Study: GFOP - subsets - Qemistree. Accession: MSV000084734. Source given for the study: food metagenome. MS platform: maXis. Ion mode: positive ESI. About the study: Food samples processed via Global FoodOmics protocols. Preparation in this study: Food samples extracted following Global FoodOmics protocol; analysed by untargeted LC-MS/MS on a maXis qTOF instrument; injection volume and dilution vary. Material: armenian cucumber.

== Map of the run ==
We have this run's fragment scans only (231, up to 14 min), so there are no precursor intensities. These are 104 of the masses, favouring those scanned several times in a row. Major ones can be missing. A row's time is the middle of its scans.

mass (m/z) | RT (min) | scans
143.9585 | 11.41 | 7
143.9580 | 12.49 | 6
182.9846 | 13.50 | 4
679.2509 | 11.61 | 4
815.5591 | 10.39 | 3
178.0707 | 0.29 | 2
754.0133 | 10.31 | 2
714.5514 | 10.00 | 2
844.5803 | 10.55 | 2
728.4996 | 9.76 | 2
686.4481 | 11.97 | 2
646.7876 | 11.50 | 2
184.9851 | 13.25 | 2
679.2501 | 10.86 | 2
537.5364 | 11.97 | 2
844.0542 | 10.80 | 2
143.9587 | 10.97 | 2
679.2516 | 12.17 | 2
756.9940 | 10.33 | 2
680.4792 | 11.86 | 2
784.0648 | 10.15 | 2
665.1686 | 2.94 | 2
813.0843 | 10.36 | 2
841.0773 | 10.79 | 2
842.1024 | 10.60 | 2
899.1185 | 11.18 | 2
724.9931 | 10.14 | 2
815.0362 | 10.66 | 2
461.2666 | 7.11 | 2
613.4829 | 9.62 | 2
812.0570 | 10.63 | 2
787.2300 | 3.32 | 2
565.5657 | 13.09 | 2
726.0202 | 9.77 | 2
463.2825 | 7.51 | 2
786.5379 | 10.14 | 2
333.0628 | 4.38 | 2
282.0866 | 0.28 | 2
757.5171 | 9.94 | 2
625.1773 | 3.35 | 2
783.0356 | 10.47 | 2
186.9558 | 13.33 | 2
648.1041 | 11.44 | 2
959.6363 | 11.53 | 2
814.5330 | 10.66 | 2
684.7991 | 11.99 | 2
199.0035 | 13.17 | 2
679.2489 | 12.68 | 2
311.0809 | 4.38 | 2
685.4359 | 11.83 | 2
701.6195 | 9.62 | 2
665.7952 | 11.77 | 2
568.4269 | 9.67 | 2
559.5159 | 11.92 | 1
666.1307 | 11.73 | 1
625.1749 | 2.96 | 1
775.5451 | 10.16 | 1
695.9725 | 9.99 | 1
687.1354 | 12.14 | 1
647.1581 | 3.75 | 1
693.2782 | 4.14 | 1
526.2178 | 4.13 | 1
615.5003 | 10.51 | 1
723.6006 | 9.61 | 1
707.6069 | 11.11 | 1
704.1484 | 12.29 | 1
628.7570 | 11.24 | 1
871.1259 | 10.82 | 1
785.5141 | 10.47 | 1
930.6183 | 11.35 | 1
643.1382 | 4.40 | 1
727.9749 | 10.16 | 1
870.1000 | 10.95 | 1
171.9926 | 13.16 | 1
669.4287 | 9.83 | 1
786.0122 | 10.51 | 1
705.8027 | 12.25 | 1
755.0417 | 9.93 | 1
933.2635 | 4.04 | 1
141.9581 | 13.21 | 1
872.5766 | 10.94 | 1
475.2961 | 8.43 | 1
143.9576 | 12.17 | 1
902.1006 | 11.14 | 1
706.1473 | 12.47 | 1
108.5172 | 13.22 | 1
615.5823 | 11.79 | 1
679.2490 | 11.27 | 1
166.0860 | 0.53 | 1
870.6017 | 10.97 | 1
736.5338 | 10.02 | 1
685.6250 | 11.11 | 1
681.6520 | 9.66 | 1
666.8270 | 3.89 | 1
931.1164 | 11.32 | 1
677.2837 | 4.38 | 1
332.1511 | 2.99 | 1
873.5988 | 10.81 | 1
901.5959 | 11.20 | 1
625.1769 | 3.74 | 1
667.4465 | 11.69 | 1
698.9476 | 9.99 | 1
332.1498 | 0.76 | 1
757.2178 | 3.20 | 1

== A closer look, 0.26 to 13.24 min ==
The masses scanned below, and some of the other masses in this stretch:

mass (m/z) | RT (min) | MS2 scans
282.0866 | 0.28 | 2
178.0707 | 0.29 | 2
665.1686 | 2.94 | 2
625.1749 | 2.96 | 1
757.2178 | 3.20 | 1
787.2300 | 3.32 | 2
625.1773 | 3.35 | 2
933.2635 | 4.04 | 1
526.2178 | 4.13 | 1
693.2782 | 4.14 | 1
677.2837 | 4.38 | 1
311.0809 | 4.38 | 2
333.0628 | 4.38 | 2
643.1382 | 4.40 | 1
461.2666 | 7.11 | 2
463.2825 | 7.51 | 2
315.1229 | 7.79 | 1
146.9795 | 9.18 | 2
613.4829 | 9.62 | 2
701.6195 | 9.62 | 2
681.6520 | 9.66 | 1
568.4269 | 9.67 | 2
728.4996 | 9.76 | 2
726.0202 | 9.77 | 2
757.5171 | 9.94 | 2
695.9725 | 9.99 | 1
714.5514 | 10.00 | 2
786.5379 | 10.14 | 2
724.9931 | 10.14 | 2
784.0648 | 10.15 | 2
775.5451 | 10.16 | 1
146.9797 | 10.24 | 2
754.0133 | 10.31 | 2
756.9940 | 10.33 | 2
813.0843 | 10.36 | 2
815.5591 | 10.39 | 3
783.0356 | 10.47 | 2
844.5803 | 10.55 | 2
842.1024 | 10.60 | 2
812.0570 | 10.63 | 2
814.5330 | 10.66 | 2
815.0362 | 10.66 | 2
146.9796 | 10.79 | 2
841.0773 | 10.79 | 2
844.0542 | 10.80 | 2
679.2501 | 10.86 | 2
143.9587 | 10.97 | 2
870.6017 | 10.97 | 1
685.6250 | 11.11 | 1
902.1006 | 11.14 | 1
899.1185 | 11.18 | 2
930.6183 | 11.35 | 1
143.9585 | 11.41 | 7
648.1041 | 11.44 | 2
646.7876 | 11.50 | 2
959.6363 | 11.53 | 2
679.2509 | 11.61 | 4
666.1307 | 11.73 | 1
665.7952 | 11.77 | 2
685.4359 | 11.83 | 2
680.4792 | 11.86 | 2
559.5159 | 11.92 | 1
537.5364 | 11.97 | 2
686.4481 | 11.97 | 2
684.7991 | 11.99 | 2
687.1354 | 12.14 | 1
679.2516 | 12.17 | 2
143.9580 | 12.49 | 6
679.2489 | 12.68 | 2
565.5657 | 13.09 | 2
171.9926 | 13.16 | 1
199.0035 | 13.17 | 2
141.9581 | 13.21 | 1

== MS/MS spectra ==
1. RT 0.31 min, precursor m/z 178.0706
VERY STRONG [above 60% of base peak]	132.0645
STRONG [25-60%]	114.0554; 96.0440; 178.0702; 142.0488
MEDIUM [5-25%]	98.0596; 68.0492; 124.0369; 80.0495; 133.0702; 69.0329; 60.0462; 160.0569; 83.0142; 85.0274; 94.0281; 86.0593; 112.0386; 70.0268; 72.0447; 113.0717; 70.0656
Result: Composition C6H12NO5+; not identified further. Estimated probability 1.00.
Peak formulas, by exact mass: 68.0492 = C4H6N+; 69.0329 = C4H5O+; 70.0656 = C4H8N+; 72.0447 = C3H6NO+; 80.0495 = C5H6N+; 85.0274 = C4H5O2+ (C2H7NO3 lost); 86.0593 = C4H8NO+ (C2H4O4 lost); 94.0281 = C5H4NO+; 96.0440 = C5H6NO+; 98.0596 = C5H8NO+ (CH4O4 lost); 112.0386 = C5H6NO2+; 114.0554 = C5H8NO2+ (CH2O2 + H2O lost); 132.0645 = C5H10NO3+ (CH2O2 lost); 178.0702 = C6H12NO5+ precursor

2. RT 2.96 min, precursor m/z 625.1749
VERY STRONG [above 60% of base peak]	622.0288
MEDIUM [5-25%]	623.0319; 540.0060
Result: Composition C28H33O16+; not identified further. Some main peaks are unassigned, so the spectrum may be mixed.

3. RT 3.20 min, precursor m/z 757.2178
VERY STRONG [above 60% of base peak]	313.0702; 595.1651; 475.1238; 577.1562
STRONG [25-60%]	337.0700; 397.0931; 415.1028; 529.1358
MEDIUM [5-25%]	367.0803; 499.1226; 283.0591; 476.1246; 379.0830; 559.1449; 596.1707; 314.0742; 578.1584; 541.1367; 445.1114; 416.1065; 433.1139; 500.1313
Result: Composition C33H41O20+; not identified further. Estimated probability 0.99.
Peak formulas, by exact mass: 283.0591 = C16H11O5+; 313.0702 = C17H13O6+; 337.0700 = C19H13O6+; 367.0803 = C20H15O7+; 379.0830 = C21H15O7+; 397.0931 = C21H17O8+; 415.1028 = C21H19O9+; 433.1139 = C21H21O10+; 445.1114 = C22H21O10+; 475.1238 = C23H23O11+; 499.1226 = C25H23O11+; 529.1358 = C26H25O12+; 541.1367 = C20H29O17+; 559.1449 = C27H27O13+; 577.1562 = C27H29O14+; 595.1651 = C27H31O15+

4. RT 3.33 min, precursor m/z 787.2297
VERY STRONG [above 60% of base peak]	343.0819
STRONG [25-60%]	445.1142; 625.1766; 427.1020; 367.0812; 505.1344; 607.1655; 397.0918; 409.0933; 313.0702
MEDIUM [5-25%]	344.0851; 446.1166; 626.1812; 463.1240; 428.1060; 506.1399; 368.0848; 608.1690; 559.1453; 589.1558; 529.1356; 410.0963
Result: Likely formula C34H42O21 ([M+H]+, ion C34H43O21+). Estimated probability 0.98.
Peak formulas, by exact mass: 313.0702 = C17H13O6+; 343.0819 = C18H15O7+; 367.0812 = C20H15O7+; 397.0918 = C21H17O8+; 409.0933 = C22H17O8+; 427.1020 = C22H19O9+; 445.1142 = C22H21O10+; 463.1240 = C22H23O11+; 505.1344 = C24H25O12+; 529.1356 = C26H25O12+; 559.1453 = C27H27O13+; 589.1558 = C28H29O14+; 607.1655 = C28H31O15+; 625.1766 = C28H33O16+

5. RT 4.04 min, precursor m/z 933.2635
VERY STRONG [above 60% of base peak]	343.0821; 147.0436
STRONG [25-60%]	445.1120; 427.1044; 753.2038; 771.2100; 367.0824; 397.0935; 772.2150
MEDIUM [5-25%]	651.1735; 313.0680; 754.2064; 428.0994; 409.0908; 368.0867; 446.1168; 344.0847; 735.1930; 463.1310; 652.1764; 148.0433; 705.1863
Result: Composition C43H49O23+; not identified further. Estimated probability 0.98. Likely class: Flavonoids.
Peak formulas, by exact mass: 147.0436 = C9H7O2+; 343.0821 = C18H15O7+; 367.0824 = C20H15O7+; 397.0935 = C21H17O8+; 409.0908 = C22H17O8+; 427.1044 = C22H19O9+; 445.1120 = C22H21O10+; 652.1764 = C33H32O14+•; 705.1863 = C29H37O20+; 753.2038 = C37H37O17+; 771.2100 = C37H39O18+

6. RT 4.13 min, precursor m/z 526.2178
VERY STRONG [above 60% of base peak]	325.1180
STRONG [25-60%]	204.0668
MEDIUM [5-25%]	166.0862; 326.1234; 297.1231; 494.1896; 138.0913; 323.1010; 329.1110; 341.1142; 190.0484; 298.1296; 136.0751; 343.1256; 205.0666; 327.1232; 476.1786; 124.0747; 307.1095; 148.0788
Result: Likely formula C27H31N3O8 ([M+H]+, ion C27H32N3O8+). Estimated probability 0.84. Likely class: Tetrapyrroles and derivatives.
Peak formulas, by exact mass: 124.0747 = C7H10NO+; 136.0751 = C8H10NO+; 138.0913 = C8H12NO+; 166.0862 = C9H12NO2+; 204.0668 = C11H10NO3+; 297.1231 = C17H17N2O3+; 298.1296 = C14H20NO6+; 307.1095 = C18H15N2O3+; 323.1010 = C18H15N2O4+; 325.1180 = C18H17N2O4+; 341.1142 = C18H17N2O5+; 476.1786 = C26H26N3O6+; 494.1896 = C26H28N3O7+ (CH4O lost)

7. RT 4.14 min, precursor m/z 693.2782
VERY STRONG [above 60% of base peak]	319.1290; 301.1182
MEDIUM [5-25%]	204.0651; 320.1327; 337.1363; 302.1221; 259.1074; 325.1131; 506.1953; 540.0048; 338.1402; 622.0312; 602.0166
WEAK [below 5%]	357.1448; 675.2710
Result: Likely formula C35H40N4O11 ([M+H]+, ion C35H41N4O11+). Estimated probability 0.73. Likely class: Tetrapyrroles and derivatives.
Peak formulas, by exact mass: 204.0651 = C11H10NO3+; 259.1074 = C14H15N2O3+; 301.1182 = C16H17N2O4+; 319.1290 = C16H19N2O5+; 337.1363 = C11H21N4O8+; 357.1448 = C19H21N2O5+
Structure candidates for C35H40N4O11 [M+H]+, most likely first: 11% COC(=O)C1C(=O)c2c([nH]c(Cc3[nH]c(C=O)c(C)c3CCO)c2C)C1c1[nH]c(C=C2NC(=O)C(C(O)CO)=C2CO)c(C)c1CCC(=O)O (in silico); 89% none of these

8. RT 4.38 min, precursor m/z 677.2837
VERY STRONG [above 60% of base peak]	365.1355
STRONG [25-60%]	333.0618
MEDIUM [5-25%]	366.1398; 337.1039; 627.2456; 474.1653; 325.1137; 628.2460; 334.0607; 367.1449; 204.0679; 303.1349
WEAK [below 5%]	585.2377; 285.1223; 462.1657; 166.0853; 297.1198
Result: Best ion formula, uncertain: C35H41N4O10+. A better scan would help confirm this. Estimated probability 0.67.
Peak formulas, by exact mass: 285.1223 = C16H17N2O3+; 303.1349 = C16H19N2O4+; 337.1039 = C15H17N2O7+; 365.1355 = C17H21N2O7+; 462.1657 = C25H24N3O6+; 474.1653 = C26H24N3O6+; 585.2377 = C32H33N4O7+ (C3H8O3 lost); 627.2456 = C34H35N4O8+

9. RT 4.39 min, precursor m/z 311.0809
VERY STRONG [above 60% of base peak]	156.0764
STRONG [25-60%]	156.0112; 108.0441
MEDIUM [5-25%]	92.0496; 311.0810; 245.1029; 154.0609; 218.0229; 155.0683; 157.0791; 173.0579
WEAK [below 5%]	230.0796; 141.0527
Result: Likely Sulfadimethoxine, COc1cc(NS(=O)(=O)c2ccc(N)cc2)nc(OC)n1 (C12H14N4O4S, [M+H]+). Estimated probability 0.79. Likely class: Benzene and substituted derivatives.
Peak formulas, by exact mass: 92.0496 = C6H6N+ from *c1ccc(N)cc1; 108.0441 = C6H6NO+; 154.0609 = C6H8N3O2+ from *Nc1cc(OC)nc(OC)n1; 156.0112 = C6H6NO2S+ from *S(=O)(=O)c1ccc(N)cc1; 156.0764 = C6H10N3O2+ from *Nc1cc(OC)nc(OC)n1; 218.0229 = C6H8N3O4S+ from *S(=O)(=O)Nc1cc(OC)nc(OC)n1; 245.1029 = C12H13N4O2+ (H2O2S lost); 311.0810 = C12H15N4O4S+ precursor
Structure candidates for C12H14N4O4S [M+H]+, most likely first: 79% Sulfadimethoxine, COc1cc(NS(=O)(=O)c2ccc(N)cc2)nc(OC)n1; 9% sulphamoprine, COc1cc(OC)nc(NS(=O)(=O)c2ccc(N)cc2)n1; 5% Sulfadoxine, COc1ncnc(NS(=O)(=O)c2ccc(N)cc2)c1OC; 7% none of these

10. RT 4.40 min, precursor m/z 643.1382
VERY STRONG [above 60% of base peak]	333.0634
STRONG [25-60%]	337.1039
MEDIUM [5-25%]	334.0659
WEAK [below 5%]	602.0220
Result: Elutes with scan 9, and together they fit one molecule, C12H14N4O4S, as [M+H]+ there and [2M+Na]+ here. The ion is then C24H28N8NaO8S2+.

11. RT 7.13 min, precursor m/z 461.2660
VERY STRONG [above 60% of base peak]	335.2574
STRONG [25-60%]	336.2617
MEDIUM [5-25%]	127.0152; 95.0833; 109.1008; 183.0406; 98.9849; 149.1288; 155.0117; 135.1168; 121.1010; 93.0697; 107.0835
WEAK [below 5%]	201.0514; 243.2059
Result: Likely formula C23H41O7P ([M+H]+, ion C23H42O7P+). Estimated probability 0.99.
Peak formulas, by exact mass: 93.0697 = C7H9+; 98.9849 = H4O4P+; 109.1008 = C8H13+; 121.1010 = C9H13+; 127.0152 = C2H8O4P+; 135.1168 = C10H15+; 183.0406 = C5H12O5P+; 201.0514 = C5H14O6P+; 335.2574 = C21H35O3+
Structure candidates for C23H41O7P [M+H]+, most likely first: 44% CCC=CCC=CCC=CCCCCCCCC(=O)OCC(O)COP(=O)(O)OCC; 4% CCC=CCC=CCC=CCCCCCCCC(=O)OC(CO)COP(=O)(O)OCC (in silico); 52% none of these

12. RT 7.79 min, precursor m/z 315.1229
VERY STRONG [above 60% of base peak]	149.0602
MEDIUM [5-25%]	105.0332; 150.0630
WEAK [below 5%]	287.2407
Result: Likely Diethylene glycol dibenzoate, O=C(OCCOCCOC(=O)c1ccccc1)c1ccccc1 or a close isomer (C18H18O5, [M+H]+). Estimated probability 0.89.
Peak formulas, by exact mass: 105.0332 = C7H5O+; 149.0602 = C9H9O2+
Structure candidates for C18H18O5 [M+H]+, most likely first: 42% Diethylene glycol dibenzoate, O=C(OCCOCCOC(=O)c1ccccc1)c1ccccc1; 58% none of these

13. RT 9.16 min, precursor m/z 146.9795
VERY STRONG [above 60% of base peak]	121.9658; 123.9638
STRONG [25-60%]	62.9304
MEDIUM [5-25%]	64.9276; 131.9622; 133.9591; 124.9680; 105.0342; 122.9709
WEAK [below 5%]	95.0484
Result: Likely inorganic or metal-containing ion. Estimated probability 0.80.

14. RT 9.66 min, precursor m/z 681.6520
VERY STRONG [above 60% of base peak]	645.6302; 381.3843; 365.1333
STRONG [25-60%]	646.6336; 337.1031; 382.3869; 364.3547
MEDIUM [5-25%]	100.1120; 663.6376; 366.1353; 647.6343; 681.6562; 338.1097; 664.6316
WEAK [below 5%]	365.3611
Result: Likely formula C42H84N2O4 ([M+H]+, ion C42H85N2O4+). Estimated probability 0.98. Likely class: Fatty Acyls.
Peak formulas, by exact mass: 100.1120 = C6H14N+; 381.3843 = C24H49N2O+; 645.6302 = C42H81N2O2+ (2 H2O lost); 663.6376 = C42H83N2O3+ (H2O lost); 681.6562 = C42H85N2O4+ precursor
Structure candidates for C42H84N2O4 [M+H]+, most likely first: 14% CCCCCCC(O)CCCCCCCCCCC(=O)NCCCCCCNC(=O)CCCCCCCCCCC(O)CCCCCC; 3% CCCCCCCCC(O)CCCCCCCCC(=O)NCCCCCCNC(=O)CCCCCCCCC(O)CCCCCCCC; 83% none of these

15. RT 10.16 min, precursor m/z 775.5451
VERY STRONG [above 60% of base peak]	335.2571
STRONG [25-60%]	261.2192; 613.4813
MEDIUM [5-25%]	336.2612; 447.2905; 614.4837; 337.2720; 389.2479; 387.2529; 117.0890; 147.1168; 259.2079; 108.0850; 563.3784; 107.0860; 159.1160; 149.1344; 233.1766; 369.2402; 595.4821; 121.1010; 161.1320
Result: Best ion formula, uncertain: C42H80O10P+. A better scan would help confirm this. Estimated probability 0.72.
Peak formulas, by exact mass: 107.0860 = C8H11+; 121.1010 = C9H13+; 147.1168 = C11H15+; 159.1160 = C12H15+; 161.1320 = C12H17+; 335.2571 = C21H35O3+; 337.2720 = C21H37O3+; 389.2479 = C27H33O2+; 595.4821 = C36H68O4P+; 614.4837 = C39H67O3P+•

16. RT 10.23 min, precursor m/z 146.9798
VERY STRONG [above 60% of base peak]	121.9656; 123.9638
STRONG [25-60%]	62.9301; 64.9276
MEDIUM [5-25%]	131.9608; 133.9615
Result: Likely inorganic or metal-containing ion. Estimated probability 0.80.

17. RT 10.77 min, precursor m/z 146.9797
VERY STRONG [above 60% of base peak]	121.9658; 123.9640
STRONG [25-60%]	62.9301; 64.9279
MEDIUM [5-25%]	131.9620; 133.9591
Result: Likely inorganic or metal-containing ion. Estimated probability 0.80.

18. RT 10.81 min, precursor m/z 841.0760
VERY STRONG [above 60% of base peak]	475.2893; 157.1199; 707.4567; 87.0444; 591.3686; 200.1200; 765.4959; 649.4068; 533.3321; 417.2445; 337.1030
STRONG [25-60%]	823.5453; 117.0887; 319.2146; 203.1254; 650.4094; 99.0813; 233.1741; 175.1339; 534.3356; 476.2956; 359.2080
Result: Fragments with one fitting formula: 99.0813 C6H11O+, 87.0444 C4H7O2+.

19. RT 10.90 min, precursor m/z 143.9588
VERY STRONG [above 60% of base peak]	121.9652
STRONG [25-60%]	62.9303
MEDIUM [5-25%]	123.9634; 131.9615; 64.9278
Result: Likely inorganic or metal-containing ion. Estimated probability 0.80.

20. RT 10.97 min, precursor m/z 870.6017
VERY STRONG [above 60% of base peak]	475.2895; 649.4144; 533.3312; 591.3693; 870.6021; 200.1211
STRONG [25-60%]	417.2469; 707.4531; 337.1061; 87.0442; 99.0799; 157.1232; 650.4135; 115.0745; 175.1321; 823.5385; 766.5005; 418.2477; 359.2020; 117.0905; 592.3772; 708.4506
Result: Fragments with one fitting formula: 157.1232 C9H17O2+, 87.0442 C4H7O2+.

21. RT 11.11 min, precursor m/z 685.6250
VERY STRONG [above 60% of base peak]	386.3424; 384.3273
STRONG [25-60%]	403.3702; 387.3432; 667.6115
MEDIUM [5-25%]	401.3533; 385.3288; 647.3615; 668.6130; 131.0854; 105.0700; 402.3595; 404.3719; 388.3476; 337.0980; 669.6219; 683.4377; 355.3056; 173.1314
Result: Best ion formula, uncertain: C44H81N2O3+. Estimated probability 0.59.
Peak formulas, by exact mass: 105.0700 = C8H9+; 131.0854 = C10H11+; 173.1314 = C13H17+; 384.3273 = C26H42NO+; 386.3424 = C26H44NO+; 401.3533 = C26H45N2O+; 403.3702 = C26H47N2O+; 667.6115 = C44H79N2O2+ (H2O lost)
Structure candidates for C44H80N2O3 [M+H]+, most likely first: 26% CCCCCCCCCCCCCCCCCC(=O)NCc1cccc(CNC(=O)CCCCCCCCCCC(O)CCCCCC)c1; 74% none of these

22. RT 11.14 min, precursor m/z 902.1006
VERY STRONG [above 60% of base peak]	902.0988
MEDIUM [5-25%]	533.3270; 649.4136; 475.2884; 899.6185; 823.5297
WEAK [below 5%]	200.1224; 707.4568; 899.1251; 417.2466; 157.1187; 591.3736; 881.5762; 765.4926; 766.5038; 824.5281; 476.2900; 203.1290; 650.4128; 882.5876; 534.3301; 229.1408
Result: No annotation.

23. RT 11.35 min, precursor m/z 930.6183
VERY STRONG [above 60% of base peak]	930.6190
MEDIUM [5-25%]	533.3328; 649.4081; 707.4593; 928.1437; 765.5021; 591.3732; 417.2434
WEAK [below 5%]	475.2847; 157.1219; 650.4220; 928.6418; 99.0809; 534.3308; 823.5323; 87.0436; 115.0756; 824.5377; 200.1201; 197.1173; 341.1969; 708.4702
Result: Fragments with one fitting formula: 99.0809 C6H11O+, 87.0436 C4H7O2+.

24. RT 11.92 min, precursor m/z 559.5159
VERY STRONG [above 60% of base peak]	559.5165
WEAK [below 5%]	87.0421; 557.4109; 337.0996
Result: Composition C34H68N2NaO2+; not identified further. Another ion of the same compound would help confirm this.

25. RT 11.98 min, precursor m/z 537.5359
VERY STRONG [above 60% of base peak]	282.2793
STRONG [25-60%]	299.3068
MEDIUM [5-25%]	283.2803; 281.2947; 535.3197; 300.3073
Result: Tentatively N-[2-(hexadecanoylamino)ethyl]hexadecanamide, CCCCCCCCCCCCCCCC(=O)NCCNC(=O)CCCCCCCCCCCCCCC or a related isomer (C34H68N2O2, [M+H]+). Estimated probability 0.68. Likely class: Fatty Acyls.
Peak formulas, by exact mass: 281.2947 = C18H37N2+; 282.2793 = C18H36NO+; 299.3068 = C18H39N2O+

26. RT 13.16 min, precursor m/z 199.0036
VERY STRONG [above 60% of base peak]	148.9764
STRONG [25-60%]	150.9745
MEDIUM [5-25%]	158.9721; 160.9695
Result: Likely inorganic or metal-containing ion. Estimated probability 0.80.

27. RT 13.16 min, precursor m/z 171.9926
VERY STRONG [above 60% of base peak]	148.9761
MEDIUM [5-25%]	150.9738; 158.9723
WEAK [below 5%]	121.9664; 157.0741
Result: Likely inorganic or metal-containing ion. Estimated probability 0.80.

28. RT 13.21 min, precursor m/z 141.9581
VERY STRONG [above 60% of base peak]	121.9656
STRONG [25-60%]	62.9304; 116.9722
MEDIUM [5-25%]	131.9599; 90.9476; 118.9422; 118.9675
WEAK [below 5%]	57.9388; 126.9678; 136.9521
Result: Likely inorganic or metal-containing ion. Estimated probability 0.80.

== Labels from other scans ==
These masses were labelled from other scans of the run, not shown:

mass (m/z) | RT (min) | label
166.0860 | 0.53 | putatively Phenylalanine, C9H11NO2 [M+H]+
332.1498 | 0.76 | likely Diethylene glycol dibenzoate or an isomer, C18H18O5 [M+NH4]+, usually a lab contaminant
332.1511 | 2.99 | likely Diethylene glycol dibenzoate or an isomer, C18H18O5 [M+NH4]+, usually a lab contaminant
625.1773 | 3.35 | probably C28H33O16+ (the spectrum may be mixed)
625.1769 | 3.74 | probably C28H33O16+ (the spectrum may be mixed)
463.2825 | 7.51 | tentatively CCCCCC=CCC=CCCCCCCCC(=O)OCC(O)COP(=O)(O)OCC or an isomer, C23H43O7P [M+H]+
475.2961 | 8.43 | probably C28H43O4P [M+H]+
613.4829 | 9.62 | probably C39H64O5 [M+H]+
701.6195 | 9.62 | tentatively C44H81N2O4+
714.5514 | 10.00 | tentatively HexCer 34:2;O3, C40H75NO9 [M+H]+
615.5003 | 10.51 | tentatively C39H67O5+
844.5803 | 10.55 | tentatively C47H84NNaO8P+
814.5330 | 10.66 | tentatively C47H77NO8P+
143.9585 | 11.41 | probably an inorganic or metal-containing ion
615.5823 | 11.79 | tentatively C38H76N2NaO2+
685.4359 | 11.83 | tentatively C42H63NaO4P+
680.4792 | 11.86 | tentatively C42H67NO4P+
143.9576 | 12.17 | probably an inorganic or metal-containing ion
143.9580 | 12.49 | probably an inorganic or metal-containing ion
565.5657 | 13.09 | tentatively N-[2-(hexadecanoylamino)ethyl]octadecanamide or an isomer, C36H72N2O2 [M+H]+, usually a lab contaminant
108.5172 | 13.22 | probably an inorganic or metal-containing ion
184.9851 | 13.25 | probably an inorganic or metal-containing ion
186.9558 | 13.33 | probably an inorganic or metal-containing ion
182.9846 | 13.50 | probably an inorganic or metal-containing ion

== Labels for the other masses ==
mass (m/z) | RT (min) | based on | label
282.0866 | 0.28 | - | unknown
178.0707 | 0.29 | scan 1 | C6H12NO5+
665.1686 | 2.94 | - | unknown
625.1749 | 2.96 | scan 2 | probably C28H33O16+ (the spectrum may be mixed)
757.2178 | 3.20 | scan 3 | C33H41O20+
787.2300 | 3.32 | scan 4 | probably C34H42O21 [M+H]+
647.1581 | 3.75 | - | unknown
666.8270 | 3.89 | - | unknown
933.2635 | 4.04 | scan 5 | C43H49O23+
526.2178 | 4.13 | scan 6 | probably C27H31N3O8 [M+H]+
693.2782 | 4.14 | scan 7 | probably C35H40N4O11 [M+H]+
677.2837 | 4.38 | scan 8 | tentatively C35H41N4O10+
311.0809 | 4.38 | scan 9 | likely Sulfadimethoxine, C12H14N4O4S [M+H]+, often an added standard
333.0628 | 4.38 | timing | probably [M+Na]+ of the molecule that gives 311.0809 (likely Sulfadimethoxine), often an added standard
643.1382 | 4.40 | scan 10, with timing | probably [2M+Na]+ of the molecule that gives 311.0809 (likely Sulfadimethoxine), often an added standard
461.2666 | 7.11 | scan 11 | probably C23H41O7P [M+H]+
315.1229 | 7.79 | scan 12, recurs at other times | likely Diethylene glycol dibenzoate or an isomer, C18H18O5 [M+H]+, usually a lab contaminant (perhaps background, or a peak's tail)
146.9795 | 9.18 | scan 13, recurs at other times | probably an inorganic or metal-containing ion (perhaps background, or a peak's tail)
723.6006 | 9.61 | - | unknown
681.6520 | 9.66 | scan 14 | probably C42H84N2O4 [M+H]+
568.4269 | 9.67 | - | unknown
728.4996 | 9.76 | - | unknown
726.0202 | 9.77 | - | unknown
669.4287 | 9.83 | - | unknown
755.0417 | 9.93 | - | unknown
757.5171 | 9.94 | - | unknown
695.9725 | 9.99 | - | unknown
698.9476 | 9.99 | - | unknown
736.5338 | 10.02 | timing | probably [M+Na]+ of the molecule that gives 714.5514 (tentatively HexCer 34:2;O3)
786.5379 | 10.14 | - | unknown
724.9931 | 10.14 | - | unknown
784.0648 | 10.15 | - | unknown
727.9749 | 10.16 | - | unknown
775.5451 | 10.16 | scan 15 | tentatively C42H80O10P+
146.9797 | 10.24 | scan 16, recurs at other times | probably an inorganic or metal-containing ion (perhaps background, or a peak's tail)
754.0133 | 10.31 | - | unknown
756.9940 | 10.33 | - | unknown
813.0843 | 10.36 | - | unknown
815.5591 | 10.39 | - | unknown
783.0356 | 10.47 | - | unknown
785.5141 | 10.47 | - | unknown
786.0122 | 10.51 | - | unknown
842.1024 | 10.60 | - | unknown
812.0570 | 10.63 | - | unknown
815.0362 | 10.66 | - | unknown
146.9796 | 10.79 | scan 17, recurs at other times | probably an inorganic or metal-containing ion (perhaps background, or a peak's tail)
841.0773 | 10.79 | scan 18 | unknown
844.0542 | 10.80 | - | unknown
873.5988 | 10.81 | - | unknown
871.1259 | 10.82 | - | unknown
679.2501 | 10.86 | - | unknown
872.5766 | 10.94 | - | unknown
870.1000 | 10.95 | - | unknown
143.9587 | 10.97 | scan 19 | probably an inorganic or metal-containing ion
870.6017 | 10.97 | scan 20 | unknown
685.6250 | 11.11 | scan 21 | tentatively C44H81N2O3+
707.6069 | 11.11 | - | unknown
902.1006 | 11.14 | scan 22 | unknown
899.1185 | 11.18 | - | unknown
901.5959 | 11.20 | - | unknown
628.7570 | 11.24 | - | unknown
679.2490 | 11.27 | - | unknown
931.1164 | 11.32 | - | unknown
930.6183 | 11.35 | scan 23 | unknown
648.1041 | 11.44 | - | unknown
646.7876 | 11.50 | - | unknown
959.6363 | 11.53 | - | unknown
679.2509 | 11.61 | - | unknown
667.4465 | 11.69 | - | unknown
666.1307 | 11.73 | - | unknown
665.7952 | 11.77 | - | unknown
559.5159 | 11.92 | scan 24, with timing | probably [M+Na]+ of the molecule that gives 537.5364 (tentatively N-[2-(hexadecanoylamino)ethyl]hexadecanamide or an isomer), usually a lab contaminant
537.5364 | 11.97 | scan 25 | tentatively N-[2-(hexadecanoylamino)ethyl]hexadecanamide or an isomer, C34H68N2O2 [M+H]+, usually a lab contaminant
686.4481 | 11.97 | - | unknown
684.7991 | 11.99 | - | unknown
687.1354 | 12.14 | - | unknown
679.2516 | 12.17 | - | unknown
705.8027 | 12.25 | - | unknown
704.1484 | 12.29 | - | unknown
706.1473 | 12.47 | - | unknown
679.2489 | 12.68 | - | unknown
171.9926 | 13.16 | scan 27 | probably an inorganic or metal-containing ion
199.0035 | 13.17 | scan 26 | probably an inorganic or metal-containing ion
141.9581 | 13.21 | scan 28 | probably an inorganic or metal-containing ion

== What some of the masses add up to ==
- At 4.38 min, 3 masses probably come from one molecule, likely Sulfadimethoxine (C12H14N4O4S), often an added standard: 311.0809 [M+H]+, 333.0628 [M+Na]+ and 643.1382 [2M+Na]+.
- At 10.00 min, 2 masses probably come from one molecule, tentatively HexCer 34:2;O3 (C40H75NO9): 714.5514 [M+H]+ and 736.5338 [M+Na]+.
- At 11.97 min, 2 masses probably come from one molecule, tentatively N-[2-(hexadecanoylamino)ethyl]hexadecanamide or an isomer (C34H68N2O2), usually a lab contaminant: 537.5364 [M+H]+ and 559.5159 [M+Na]+.